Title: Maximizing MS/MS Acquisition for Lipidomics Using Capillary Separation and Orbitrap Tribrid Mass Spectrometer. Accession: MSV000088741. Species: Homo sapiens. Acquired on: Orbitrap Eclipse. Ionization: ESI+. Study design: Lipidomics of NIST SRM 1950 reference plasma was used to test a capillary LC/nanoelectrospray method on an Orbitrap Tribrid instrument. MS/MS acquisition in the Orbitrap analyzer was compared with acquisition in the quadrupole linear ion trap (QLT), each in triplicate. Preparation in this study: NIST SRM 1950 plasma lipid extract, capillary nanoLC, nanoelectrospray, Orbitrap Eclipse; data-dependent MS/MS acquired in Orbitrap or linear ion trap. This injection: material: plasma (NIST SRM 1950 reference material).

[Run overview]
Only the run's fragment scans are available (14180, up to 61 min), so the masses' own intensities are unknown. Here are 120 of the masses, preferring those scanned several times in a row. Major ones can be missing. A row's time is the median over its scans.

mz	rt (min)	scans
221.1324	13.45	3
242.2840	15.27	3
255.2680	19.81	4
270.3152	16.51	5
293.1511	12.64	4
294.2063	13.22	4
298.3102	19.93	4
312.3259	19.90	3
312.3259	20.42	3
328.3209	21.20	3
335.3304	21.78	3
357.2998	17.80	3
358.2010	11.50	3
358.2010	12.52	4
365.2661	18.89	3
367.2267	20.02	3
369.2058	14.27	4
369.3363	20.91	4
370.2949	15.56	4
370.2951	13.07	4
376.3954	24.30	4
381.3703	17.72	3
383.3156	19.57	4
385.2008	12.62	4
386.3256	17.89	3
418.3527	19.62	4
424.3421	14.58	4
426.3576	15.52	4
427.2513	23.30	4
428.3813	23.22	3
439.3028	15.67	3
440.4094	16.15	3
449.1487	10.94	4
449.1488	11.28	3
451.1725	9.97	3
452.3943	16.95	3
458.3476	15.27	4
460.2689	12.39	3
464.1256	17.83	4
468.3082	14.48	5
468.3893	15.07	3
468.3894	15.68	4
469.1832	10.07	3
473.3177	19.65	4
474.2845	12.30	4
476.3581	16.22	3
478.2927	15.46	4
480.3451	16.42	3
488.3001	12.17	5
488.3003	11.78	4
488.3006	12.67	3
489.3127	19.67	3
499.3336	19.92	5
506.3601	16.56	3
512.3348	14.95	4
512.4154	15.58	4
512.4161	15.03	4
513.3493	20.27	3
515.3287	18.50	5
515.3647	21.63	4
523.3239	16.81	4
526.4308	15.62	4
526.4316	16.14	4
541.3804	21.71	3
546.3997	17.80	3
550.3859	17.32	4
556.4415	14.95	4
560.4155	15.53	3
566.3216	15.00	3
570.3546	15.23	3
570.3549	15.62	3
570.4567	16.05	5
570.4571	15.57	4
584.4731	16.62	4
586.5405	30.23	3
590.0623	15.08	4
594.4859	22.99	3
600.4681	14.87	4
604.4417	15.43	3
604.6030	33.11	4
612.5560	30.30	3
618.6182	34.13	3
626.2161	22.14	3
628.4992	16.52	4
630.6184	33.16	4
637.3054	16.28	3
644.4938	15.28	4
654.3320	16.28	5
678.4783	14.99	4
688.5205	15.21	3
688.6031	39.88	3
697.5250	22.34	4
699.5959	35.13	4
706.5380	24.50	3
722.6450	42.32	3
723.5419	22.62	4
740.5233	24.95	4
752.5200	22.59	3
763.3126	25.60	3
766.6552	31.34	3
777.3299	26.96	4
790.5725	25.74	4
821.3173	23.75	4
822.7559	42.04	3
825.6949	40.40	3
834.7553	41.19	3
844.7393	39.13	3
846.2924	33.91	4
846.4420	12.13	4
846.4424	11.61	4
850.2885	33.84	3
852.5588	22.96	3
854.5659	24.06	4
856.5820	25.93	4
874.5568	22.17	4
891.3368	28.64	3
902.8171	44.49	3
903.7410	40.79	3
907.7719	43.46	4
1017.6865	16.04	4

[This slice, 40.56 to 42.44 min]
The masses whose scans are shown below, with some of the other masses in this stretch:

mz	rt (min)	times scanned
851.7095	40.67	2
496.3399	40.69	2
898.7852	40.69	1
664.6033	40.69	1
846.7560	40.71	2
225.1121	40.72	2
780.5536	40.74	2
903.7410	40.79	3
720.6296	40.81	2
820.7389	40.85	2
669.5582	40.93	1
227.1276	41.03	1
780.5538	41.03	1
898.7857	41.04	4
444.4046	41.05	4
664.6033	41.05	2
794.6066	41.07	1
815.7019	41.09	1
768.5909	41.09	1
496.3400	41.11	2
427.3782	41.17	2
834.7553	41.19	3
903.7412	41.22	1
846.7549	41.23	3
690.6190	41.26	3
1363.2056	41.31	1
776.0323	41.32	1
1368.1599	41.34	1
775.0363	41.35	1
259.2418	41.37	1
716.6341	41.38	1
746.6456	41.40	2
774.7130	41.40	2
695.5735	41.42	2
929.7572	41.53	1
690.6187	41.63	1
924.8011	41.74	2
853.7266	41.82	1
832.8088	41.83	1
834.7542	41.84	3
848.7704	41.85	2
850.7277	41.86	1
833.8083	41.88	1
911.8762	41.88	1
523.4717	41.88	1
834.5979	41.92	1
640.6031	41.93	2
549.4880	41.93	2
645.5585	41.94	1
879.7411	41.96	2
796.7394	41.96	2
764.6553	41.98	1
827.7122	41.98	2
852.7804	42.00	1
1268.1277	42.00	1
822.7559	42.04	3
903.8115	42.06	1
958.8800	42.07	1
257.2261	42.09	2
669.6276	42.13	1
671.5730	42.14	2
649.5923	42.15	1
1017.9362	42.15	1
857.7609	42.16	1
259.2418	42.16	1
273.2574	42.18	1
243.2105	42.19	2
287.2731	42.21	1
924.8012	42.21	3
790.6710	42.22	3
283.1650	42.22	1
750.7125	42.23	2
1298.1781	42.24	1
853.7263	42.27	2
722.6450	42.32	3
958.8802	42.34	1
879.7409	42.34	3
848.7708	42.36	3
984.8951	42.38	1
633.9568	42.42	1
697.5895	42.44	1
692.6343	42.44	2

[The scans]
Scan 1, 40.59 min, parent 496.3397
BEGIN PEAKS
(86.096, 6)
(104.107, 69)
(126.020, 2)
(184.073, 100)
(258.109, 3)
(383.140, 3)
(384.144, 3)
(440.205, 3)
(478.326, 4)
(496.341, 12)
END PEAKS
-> Lipid: LPC 16:0 (C24H50NO7P, [M+H]+).
Fragment ions:
- m/z 496.341 C24H51NO7P+ precursor
- m/z 478.326 C24H49NO6P+ (H2O lost)
- m/z 184.073 C5H15NO4P+
- m/z 104.107 C5H14NO+
- m/z 86.096 C5H12N+

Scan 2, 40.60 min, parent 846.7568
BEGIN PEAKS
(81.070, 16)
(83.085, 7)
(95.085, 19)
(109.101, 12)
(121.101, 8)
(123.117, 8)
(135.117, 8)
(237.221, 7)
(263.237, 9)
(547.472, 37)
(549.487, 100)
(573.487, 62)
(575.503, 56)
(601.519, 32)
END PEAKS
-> triacylglycerol; TG 50:3; C53H96O6; [M+NH4]+.
Fragment ions:
- m/z 601.519 C39H69O4+
- m/z 575.503 C37H67O4+
- m/z 573.487 C37H65O4+
- m/z 549.487 C35H65O4+
- m/z 547.472 C35H63O4+
- m/z 263.237 C18H31O+
- m/z 237.221 C16H29O+
- m/z 135.117 C10H15+
- m/z 123.117 C9H15+
- m/z 121.101 C9H13+
- m/z 109.101 C8H13+
- m/z 95.085 C7H11+
- m/z 83.085 C6H11+
- m/z 81.070 C6H9+

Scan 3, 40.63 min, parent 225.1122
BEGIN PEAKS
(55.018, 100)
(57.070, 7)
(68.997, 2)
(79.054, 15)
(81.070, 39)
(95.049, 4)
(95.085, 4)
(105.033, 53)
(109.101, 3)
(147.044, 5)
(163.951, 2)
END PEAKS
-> The ion is C12H17O4+.
Fragment ions:
- m/z 147.044 C9H7O2+
- m/z 105.033 C7H5O+ (C5H12O3 lost)
- m/z 81.070 C6H9+ (C6H8O4 lost)
- m/z 79.054 C6H7+ (C6H10O4 lost)
- m/z 57.070 C4H9+ (C8H8O4 lost)
- m/z 55.018 C3H3O+ (C9H14O3 lost)

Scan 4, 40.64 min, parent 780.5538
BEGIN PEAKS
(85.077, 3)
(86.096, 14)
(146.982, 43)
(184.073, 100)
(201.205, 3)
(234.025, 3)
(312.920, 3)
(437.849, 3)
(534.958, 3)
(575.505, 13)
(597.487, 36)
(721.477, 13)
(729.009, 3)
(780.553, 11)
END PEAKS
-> The ion is C42H80NNaO8P+. Likely class: Glycerophospholipids.
Fragment ions:
- m/z 780.553 C42H80NNaO8P+ precursor
- m/z 721.477 C39H71NaO8P+ (C3H9N lost)
- m/z 597.487 C39H65O4+
- m/z 575.505 C40H65NO+•
- m/z 146.982 C2H5NaO4P+
- m/z 86.096 C5H12N+

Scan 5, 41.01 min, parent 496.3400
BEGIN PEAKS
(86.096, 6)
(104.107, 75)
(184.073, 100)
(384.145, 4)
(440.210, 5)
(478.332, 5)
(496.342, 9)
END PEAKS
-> [M+H]+ of LPC 16:0, C24H50NO7P (rule-based lipid annotation).
Fragment ions:
- m/z 496.342 C24H51NO7P+ precursor
- m/z 184.073 C5H15NO4P+
- m/z 104.107 C5H14NO+
- m/z 86.096 C5H12N+

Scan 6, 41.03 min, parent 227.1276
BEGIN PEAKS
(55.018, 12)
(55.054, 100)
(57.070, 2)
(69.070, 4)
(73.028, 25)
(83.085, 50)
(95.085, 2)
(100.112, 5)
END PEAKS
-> Likely formula C12H18O4 ([M+H]+, ion C12H19O4+).
Fragment ions:
- m/z 83.085 C6H11+ (C6H8O4 lost)
- m/z 73.028 C3H5O2+ (C9H14O2 lost)
- m/z 55.054 C4H7+ (C8H12O4 lost)
- m/z 55.018 C3H3O+ (C9H16O3 lost)
Candidates for C12H18O4 [M+H]+, with the chance of each:
- 0.49 1,6-Bis(acryloyloxy)hexane, C=CC(=O)OCCCCCCOC(=O)C=C
- 0.07 (3-methyl-5-prop-2-enoyloxypentyl) prop-2-enoate, C=CC(=O)OCCC(C)CCOC(=O)C=C
- 0.04 2-prop-2-enoyloxyhexyl prop-2-enoate, C=CC(=O)OCC(CCCC)OC(=O)C=C
- 0.04 5-prop-2-enoyloxyhexyl prop-2-enoate, C=CC(=O)OCCCCC(C)OC(=O)C=C
- 0.36 other

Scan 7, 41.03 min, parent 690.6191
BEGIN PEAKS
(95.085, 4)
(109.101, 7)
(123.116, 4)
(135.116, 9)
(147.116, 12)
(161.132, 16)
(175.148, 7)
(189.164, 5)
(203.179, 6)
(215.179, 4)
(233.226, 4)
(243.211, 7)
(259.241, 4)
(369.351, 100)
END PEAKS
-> [M+NH4]+ of CE 20:4, C47H76O2 (rule-based lipid annotation).
Fragment ions:
- m/z 369.351 C27H45+
- m/z 259.241 C19H31+
- m/z 243.211 C18H27+
- m/z 233.226 C17H29+
- m/z 215.179 C16H23+
- m/z 203.179 C15H23+
- m/z 189.164 C14H21+
- m/z 175.148 C13H19+
- m/z 161.132 C12H17+
- m/z 147.116 C11H15+
- m/z 135.116 C10H15+
- m/z 123.116 C9H15+
- m/z 109.101 C8H13+

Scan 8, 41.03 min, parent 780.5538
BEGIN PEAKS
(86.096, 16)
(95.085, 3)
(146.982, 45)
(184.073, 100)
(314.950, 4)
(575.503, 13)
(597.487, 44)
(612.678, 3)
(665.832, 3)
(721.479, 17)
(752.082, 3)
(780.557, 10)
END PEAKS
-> The ion is C42H80NNaO8P+. Likely class: Glycerophospholipids.
Fragment ions:
- m/z 780.557 C42H80NNaO8P+ precursor
- m/z 721.479 C39H71NaO8P+ (C3H9N lost)
- m/z 597.487 C39H65O4+
- m/z 575.503 C37H67O4+
- m/z 146.982 C2H5NaO4P+
- m/z 86.096 C5H12N+

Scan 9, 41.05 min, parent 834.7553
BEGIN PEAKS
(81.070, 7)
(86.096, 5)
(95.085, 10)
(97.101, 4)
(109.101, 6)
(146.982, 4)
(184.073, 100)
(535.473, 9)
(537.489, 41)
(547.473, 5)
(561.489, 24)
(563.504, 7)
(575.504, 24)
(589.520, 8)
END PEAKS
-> Level 3: TG 49:2 | C52H96O6 | [M+NH4]+.
Fragment ions:
- m/z 563.504 C36H67O4+
- m/z 109.101 C8H13+
- m/z 97.101 C7H13+
- m/z 95.085 C7H11+
- m/z 81.070 C6H9+

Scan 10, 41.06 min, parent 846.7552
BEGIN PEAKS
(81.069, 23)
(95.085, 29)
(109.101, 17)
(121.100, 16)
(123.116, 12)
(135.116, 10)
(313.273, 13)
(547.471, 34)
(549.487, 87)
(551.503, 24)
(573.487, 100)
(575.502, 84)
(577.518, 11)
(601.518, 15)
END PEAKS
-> Lipid: TG 50:3 (C53H96O6, [M+NH4]+). Only the total of carbons and double bonds is known.
Fragment ions:
- m/z 601.518 C39H69O4+
- m/z 577.518 C37H69O4+
- m/z 575.502 C37H67O4+
- m/z 573.487 C37H65O4+
- m/z 551.503 C35H67O4+
- m/z 549.487 C35H65O4+
- m/z 547.471 C35H63O4+
- m/z 313.273 C19H37O3+
- m/z 135.116 C10H15+
- m/z 123.116 C9H15+
- m/z 121.100 C9H13+
- m/z 109.101 C8H13+
- m/z 95.085 C7H11+
- m/z 81.069 C6H9+

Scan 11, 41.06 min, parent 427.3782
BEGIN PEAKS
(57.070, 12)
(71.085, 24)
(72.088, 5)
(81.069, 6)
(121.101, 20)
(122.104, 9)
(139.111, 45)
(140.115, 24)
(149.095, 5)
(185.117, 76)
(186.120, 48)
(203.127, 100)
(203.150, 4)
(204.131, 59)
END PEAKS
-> Likely formula C26H50O4 ([M+H]+, ion C26H51O4+). Likely class: Fatty Acyls.
Fragment ions:
- m/z 203.127 C10H19O4+
- m/z 185.117 C10H17O3+
- m/z 149.095 C10H13O+
- m/z 139.111 C9H15O+
- m/z 121.101 C9H13+
- m/z 81.069 C6H9+
- m/z 71.085 C5H11+
- m/z 57.070 C4H9+
Candidates for C26H50O4 [M+H]+, with the chance of each:
- 0.10 bis (2ethylhexyl) sebacate, CCCCC(CC)COC(=O)CCCCCCCCC(=O)OCC(CC)CCCC
- 0.10 Dioctyl sebacate, CCCCCCCCOC(=O)CCCCCCCCC(=O)OCCCCCCCC
- 0.03 bis(6-methylheptyl) decanedioate, CC(C)CCCCCOC(=O)CCCCCCCCC(=O)OCCCCCC(C)C
- 0.77 other

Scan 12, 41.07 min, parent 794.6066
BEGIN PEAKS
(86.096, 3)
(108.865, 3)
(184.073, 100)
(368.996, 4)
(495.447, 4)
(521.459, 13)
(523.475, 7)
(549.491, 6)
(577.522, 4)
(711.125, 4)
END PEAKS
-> Lipid: PC O-38:5 (C46H84NO7P, [M+H]+).
Fragment ions:
- m/z 521.459 C36H59NO+•
- m/z 184.073 C5H15NO4P+

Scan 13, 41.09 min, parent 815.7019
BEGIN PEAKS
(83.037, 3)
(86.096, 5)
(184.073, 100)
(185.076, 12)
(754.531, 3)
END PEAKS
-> Lipid: SM 42:1;O2 (C47H95N2O6P, [M+H]+).
Fragment ions:
- m/z 184.073 C5H15NO4P+
- m/z 86.096 C5H12N+

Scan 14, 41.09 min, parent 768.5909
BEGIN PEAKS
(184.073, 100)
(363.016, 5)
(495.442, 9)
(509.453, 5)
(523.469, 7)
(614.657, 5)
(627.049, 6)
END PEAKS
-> Level 3: PC O-36:4 | C44H82NO7P | [M+H]+.
Fragment ions:
- m/z 523.469 C33H63O4+
- m/z 509.453 C32H61O4+
- m/z 184.073 C5H15NO4P+

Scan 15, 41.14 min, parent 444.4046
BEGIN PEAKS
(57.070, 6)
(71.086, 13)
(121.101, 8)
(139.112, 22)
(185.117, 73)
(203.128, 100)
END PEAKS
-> The ion is C26H54NO4+.
Fragment ions:
- m/z 203.128 C10H19O4+
- m/z 185.117 C10H17O3+
- m/z 139.112 C9H15O+
- m/z 121.101 C9H13+
- m/z 71.086 C5H11+
- m/z 57.070 C4H9+

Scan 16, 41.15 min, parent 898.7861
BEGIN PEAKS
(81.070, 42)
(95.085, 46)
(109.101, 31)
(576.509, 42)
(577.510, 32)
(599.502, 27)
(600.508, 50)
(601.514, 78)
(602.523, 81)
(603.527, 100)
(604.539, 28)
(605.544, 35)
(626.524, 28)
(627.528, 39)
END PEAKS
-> [M+NH4]+ of TG 54:5, C57H100O6 (rule-based lipid annotation).
Fragment ions:
- m/z 626.524 C41H70O4+•
- m/z 604.539 C39H72O4+•
- m/z 602.523 C39H70O4+•
- m/z 600.508 C39H68O4+•
- m/z 599.502 C39H67O4+
- m/z 576.509 C37H68O4+•
- m/z 109.101 C8H13+
- m/z 95.085 C7H11+
- m/z 81.070 C6H9+

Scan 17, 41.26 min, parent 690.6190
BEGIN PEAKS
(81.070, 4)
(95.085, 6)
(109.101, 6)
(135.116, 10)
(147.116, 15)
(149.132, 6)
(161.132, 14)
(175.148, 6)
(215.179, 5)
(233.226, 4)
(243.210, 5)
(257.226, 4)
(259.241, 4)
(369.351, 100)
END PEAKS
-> Fragments are those of a cholesteryl ester. Mass fits CE 20:4, C47H76O2, as [M+NH4]+.
Fragment ions:
- m/z 369.351 C27H45+
- m/z 257.226 C19H29+
- m/z 243.210 C18H27+
- m/z 215.179 C16H23+
- m/z 175.148 C13H19+
- m/z 161.132 C12H17+
- m/z 149.132 C11H17+
- m/z 147.116 C11H15+
- m/z 135.116 C10H15+
- m/z 109.101 C8H13+
- m/z 95.085 C7H11+
- m/z 81.070 C6H9+

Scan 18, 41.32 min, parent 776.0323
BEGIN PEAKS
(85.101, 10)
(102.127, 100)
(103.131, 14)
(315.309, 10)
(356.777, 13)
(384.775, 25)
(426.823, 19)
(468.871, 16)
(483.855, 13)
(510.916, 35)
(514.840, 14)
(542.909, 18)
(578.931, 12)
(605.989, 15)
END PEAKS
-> By mass alone: 102.127 C6H16N+, 85.101 C6H13+.

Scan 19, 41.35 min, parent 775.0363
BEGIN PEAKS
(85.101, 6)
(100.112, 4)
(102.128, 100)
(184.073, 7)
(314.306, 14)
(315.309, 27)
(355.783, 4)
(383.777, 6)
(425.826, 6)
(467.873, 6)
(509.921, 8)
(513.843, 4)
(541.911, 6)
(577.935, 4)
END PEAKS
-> By mass alone: 102.128 C6H16N+, 85.101 C6H13+.

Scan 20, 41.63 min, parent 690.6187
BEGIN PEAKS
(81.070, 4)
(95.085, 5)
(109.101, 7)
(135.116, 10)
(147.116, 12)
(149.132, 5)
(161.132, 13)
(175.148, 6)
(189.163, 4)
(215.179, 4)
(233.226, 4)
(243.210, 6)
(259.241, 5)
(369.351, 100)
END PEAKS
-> Fragments are those of a cholesteryl ester. Mass fits CE 20:4, C47H76O2, as [M+NH4]+.
Fragment ions:
- m/z 369.351 C27H45+
- m/z 259.241 C19H31+
- m/z 243.210 C18H27+
- m/z 233.226 C17H29+
- m/z 215.179 C16H23+
- m/z 189.163 C14H21+
- m/z 175.148 C13H19+
- m/z 161.132 C12H17+
- m/z 149.132 C11H17+
- m/z 147.116 C11H15+
- m/z 135.116 C10H15+
- m/z 109.101 C8H13+
- m/z 95.085 C7H11+

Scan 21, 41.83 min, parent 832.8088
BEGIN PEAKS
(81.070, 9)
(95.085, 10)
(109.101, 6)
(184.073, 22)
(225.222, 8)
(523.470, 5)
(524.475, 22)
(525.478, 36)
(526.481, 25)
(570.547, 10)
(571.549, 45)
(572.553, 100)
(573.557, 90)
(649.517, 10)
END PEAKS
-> By mass alone: 109.101 C8H13+, 95.085 C7H11+, 81.070 C6H9+.

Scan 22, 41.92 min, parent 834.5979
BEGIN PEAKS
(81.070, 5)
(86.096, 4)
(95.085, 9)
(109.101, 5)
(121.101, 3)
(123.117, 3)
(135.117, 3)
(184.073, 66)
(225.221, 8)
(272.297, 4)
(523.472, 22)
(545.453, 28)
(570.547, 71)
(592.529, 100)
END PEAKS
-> PC 40:6, C48H84NO8P, [M+H]+; phosphatidylcholine by its class-specific fragments.
Fragment ions:
- m/z 592.529 C37H70NO4+
- m/z 545.453 C35H61O4+
- m/z 523.472 C33H63O4+
- m/z 225.221 C15H29O+
- m/z 184.073 C5H15NO4P+
- m/z 109.101 C8H13+
- m/z 95.085 C7H11+
- m/z 81.070 C6H9+

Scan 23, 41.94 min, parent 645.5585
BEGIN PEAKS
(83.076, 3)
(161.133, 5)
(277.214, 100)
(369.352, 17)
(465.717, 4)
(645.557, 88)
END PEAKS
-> Tentatively the lipid CE 16:1 (C43H74O2, [M+Na]+). This scan alone may not settle the call.
Fragment ions:
- m/z 645.557 C43H74NaO2+ precursor
- m/z 277.214 C16H30NaO2+

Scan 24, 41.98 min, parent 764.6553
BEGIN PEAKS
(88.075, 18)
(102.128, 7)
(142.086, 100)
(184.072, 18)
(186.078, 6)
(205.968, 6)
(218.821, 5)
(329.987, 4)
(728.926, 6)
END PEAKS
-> By mass alone: 142.086 C7H12NO2+, 102.128 C6H16N+, 88.075 C4H10NO+.

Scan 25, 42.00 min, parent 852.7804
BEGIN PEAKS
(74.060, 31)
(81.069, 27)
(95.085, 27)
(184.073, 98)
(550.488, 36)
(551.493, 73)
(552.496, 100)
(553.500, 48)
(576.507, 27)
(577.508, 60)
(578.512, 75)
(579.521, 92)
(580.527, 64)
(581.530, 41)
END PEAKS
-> By mass alone: 95.085 C7H11+, 81.069 C6H9+, 74.060 C3H8NO+.

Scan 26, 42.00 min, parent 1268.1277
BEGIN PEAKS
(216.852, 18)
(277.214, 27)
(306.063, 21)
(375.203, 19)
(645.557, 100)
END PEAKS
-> Elutes with scan 23, and the two masses fit one molecule, C43H74O2, as [M+Na]+ there and [2M+Na]+ here. The ion is then C86H148NaO4+.

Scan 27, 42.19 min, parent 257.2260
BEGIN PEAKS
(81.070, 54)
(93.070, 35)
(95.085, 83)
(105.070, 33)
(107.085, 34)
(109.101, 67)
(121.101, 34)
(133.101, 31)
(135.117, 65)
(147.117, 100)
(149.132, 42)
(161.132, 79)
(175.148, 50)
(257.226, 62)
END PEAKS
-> The ion is C19H29+.
Fragment ions:
- m/z 257.226 C19H29+ precursor
- m/z 175.148 C13H19+ (C6H10 lost)
- m/z 161.132 C12H17+ (C7H12 lost)
- m/z 149.132 C11H17+ (C8H12 lost)
- m/z 147.117 C11H15+ (C8H14 lost)
- m/z 135.117 C10H15+ (C9H14 lost)
- m/z 133.101 C10H13+ (C9H16 lost)
- m/z 121.101 C9H13+ (C10H16 lost)
- m/z 109.101 C8H13+ (C11H16 lost)
- m/z 107.085 C8H11+ (C11H18 lost)
- m/z 105.070 C8H9+ (C11H20 lost)
- m/z 95.085 C7H11+ (C12H18 lost)
- m/z 93.070 C7H9+ (C12H20 lost)
- m/z 81.070 C6H9+ (C13H20 lost)
Candidates, with the chance of each:
- 0.08 Androstane-3,17-diol, CC12CCC3C(CCC4CC(O)CCC43C)C1CCC2O as [M+H-2H2O]+
- 0.08 CC12CCCC1C1CC=C3CC(O)CCC3(C)C1CC2 as [M+H-H2O]+
- 0.08 CC12CCCC=C1CCC1C2CCC2(C)C(O)CCC12 as [M+H-H2O]+
- 0.76 other

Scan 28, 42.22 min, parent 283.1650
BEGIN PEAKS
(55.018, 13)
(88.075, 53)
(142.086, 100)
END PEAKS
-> Tentative composition C14H23N2O4+.
Fragment ions:
- m/z 142.086 C7H12NO2+ (C7H11NO2 lost)
- m/z 88.075 C4H10NO+ (C10H13NO3 lost)
- m/z 55.018 C3H3O+

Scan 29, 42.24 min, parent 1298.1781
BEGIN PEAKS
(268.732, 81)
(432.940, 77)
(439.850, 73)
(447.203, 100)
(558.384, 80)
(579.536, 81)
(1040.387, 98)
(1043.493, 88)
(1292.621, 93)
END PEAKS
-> Tentative composition C90H153O4+. This ion alone may not settle the call. Some main peaks are unassigned, so the spectrum may be mixed.

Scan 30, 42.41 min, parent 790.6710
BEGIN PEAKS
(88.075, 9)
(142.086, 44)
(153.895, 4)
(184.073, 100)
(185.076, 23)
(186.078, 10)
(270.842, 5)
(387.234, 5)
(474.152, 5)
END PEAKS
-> ether phosphatidylcholine; PC O-37:0; C45H92NO7P; [M+H]+. Sum composition; the individual chains are not resolved.
Fragment ions:
- m/z 184.073 C5H15NO4P+
- m/z 142.086 C7H12NO2+
- m/z 88.075 C4H10NO+

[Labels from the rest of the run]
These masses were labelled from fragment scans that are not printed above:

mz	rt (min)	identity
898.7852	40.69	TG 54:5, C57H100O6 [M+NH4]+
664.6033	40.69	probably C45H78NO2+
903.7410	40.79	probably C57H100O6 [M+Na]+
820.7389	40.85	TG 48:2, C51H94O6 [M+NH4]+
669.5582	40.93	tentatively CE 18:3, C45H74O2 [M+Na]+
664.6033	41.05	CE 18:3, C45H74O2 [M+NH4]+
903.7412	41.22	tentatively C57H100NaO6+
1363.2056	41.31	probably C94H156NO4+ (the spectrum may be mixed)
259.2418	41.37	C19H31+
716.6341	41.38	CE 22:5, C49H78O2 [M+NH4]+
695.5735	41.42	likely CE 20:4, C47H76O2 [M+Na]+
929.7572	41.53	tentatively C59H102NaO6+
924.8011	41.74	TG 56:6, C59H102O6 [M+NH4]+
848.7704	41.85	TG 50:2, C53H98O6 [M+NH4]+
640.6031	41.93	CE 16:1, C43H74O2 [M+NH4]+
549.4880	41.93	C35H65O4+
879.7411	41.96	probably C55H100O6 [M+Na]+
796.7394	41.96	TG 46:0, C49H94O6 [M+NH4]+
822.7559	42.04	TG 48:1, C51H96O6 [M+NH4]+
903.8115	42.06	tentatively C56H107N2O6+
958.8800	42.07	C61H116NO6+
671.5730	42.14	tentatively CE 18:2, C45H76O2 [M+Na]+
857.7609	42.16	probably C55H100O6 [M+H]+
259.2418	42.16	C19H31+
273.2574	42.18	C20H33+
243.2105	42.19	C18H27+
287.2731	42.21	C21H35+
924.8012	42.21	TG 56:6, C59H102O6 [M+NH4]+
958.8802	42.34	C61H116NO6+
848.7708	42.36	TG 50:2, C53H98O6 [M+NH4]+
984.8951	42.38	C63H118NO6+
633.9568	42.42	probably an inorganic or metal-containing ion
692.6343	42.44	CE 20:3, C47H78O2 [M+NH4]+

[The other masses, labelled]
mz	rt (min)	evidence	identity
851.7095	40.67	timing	probably [M+Na]+ of the molecule that gives 846.7560 (TG 50:3)
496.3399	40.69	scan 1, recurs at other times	LPC 16:0, C24H50NO7P [M+H]+ (perhaps background, or a peak's tail)
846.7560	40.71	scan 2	TG 50:3, C53H96O6 [M+NH4]+
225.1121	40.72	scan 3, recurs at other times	C12H17O4+ (perhaps background, or a peak's tail)
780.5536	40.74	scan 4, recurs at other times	C42H80NNaO8P+ (perhaps background, or a peak's tail)
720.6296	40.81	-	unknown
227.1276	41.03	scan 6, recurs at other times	probably C12H18O4 [M+H]+ (perhaps background, or a peak's tail)
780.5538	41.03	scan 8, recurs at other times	C42H80NNaO8P+ (perhaps background, or a peak's tail)
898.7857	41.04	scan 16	TG 54:5, C57H100O6 [M+NH4]+
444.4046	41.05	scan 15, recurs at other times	C26H54NO4+ (perhaps background, or a peak's tail)
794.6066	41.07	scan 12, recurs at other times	PC O-38:5, C46H84NO7P [M+H]+ (perhaps background, or a peak's tail)
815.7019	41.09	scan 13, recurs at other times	SM 42:1;O2, C47H95N2O6P [M+H]+ (perhaps background, or a peak's tail)
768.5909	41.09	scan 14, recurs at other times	PC O-36:4, C44H82NO7P [M+H]+ (perhaps background, or a peak's tail)
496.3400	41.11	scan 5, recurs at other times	LPC 16:0, C24H50NO7P [M+H]+ (perhaps background, or a peak's tail)
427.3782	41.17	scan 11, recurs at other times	probably C26H50O4 [M+H]+ (perhaps background, or a peak's tail)
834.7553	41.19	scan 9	TG 49:2, C52H96O6 [M+NH4]+
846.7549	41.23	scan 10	TG 50:3, C53H96O6 [M+NH4]+
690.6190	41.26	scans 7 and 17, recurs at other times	CE 20:4, C47H76O2 [M+NH4]+ (perhaps background, or a peak's tail)
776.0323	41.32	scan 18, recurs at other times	unknown (perhaps background, or a peak's tail)
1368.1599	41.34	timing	probably [2M+Na]+ of the molecule that gives 695.5735 (likely CE 20:4)
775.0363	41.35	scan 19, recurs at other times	unknown (perhaps background, or a peak's tail)
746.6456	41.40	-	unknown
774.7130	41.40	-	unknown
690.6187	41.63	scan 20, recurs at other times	CE 20:4, C47H76O2 [M+NH4]+ (perhaps background, or a peak's tail)
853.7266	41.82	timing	probably [M+Na]+ of the molecule that gives 848.7704 (TG 50:2)
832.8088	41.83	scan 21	unknown
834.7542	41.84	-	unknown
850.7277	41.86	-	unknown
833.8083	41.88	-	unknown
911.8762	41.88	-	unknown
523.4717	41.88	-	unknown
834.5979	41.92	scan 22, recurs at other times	PC 40:6, C48H84NO8P [M+H]+ (perhaps background, or a peak's tail)
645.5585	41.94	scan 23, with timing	probably [M+Na]+ of the molecule that gives 640.6031 (CE 16:1)
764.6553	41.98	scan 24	unknown
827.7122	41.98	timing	probably [M+Na]+ of the molecule that gives 822.7559 (TG 48:1)
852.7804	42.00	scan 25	unknown
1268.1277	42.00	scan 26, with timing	probably [2M+Na]+ of the molecule that gives 640.6031 (CE 16:1)
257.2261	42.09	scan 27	C19H29+
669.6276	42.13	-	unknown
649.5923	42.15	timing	probably [M+H]+ of the molecule that gives 671.5730 (tentatively CE 18:2)
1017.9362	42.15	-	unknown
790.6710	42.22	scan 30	PC O-37:0, C45H92NO7P [M+H]+
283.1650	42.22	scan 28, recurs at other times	tentatively C14H23N2O4+ (perhaps background, or a peak's tail)
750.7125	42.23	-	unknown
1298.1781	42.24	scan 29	tentatively C90H153O4+ (the spectrum may be mixed)
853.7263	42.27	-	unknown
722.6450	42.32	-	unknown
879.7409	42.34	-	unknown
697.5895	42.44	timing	probably [M+Na]+ of the molecule that gives 692.6343 (CE 20:3)

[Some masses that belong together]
- At 40.71 min, 2 masses probably come from one molecule, TG 50:3 (C53H96O6): 846.7560 [M+NH4]+ and 851.7095 [M+Na]+.
- At 41.42 min, 2 masses probably come from one molecule, likely CE 20:4 (C47H76O2): 695.5735 [M+Na]+ and 1368.1599 [2M+Na]+.
- At 41.85 min, 2 masses probably come from one molecule, TG 50:2 (C53H98O6): 848.7704 [M+NH4]+ and 853.7266 [M+Na]+.
- At 41.93 min, 3 masses probably come from one molecule, CE 16:1 (C43H74O2): 640.6031 [M+NH4]+, 645.5585 [M+Na]+ and 1268.1277 [2M+Na]+.
- At 42.04 min, 2 masses probably come from one molecule, TG 48:1 (C51H96O6): 822.7559 [M+NH4]+ and 827.7122 [M+Na]+.
- At 42.14 min, 2 masses probably come from one molecule, tentatively CE 18:2 (C45H76O2): 671.5730 [M+Na]+ and 649.5923 [M+H]+.
- At 42.44 min, 2 masses probably come from one molecule, CE 20:3 (C47H78O2): 692.6343 [M+NH4]+ and 697.5895 [M+Na]+.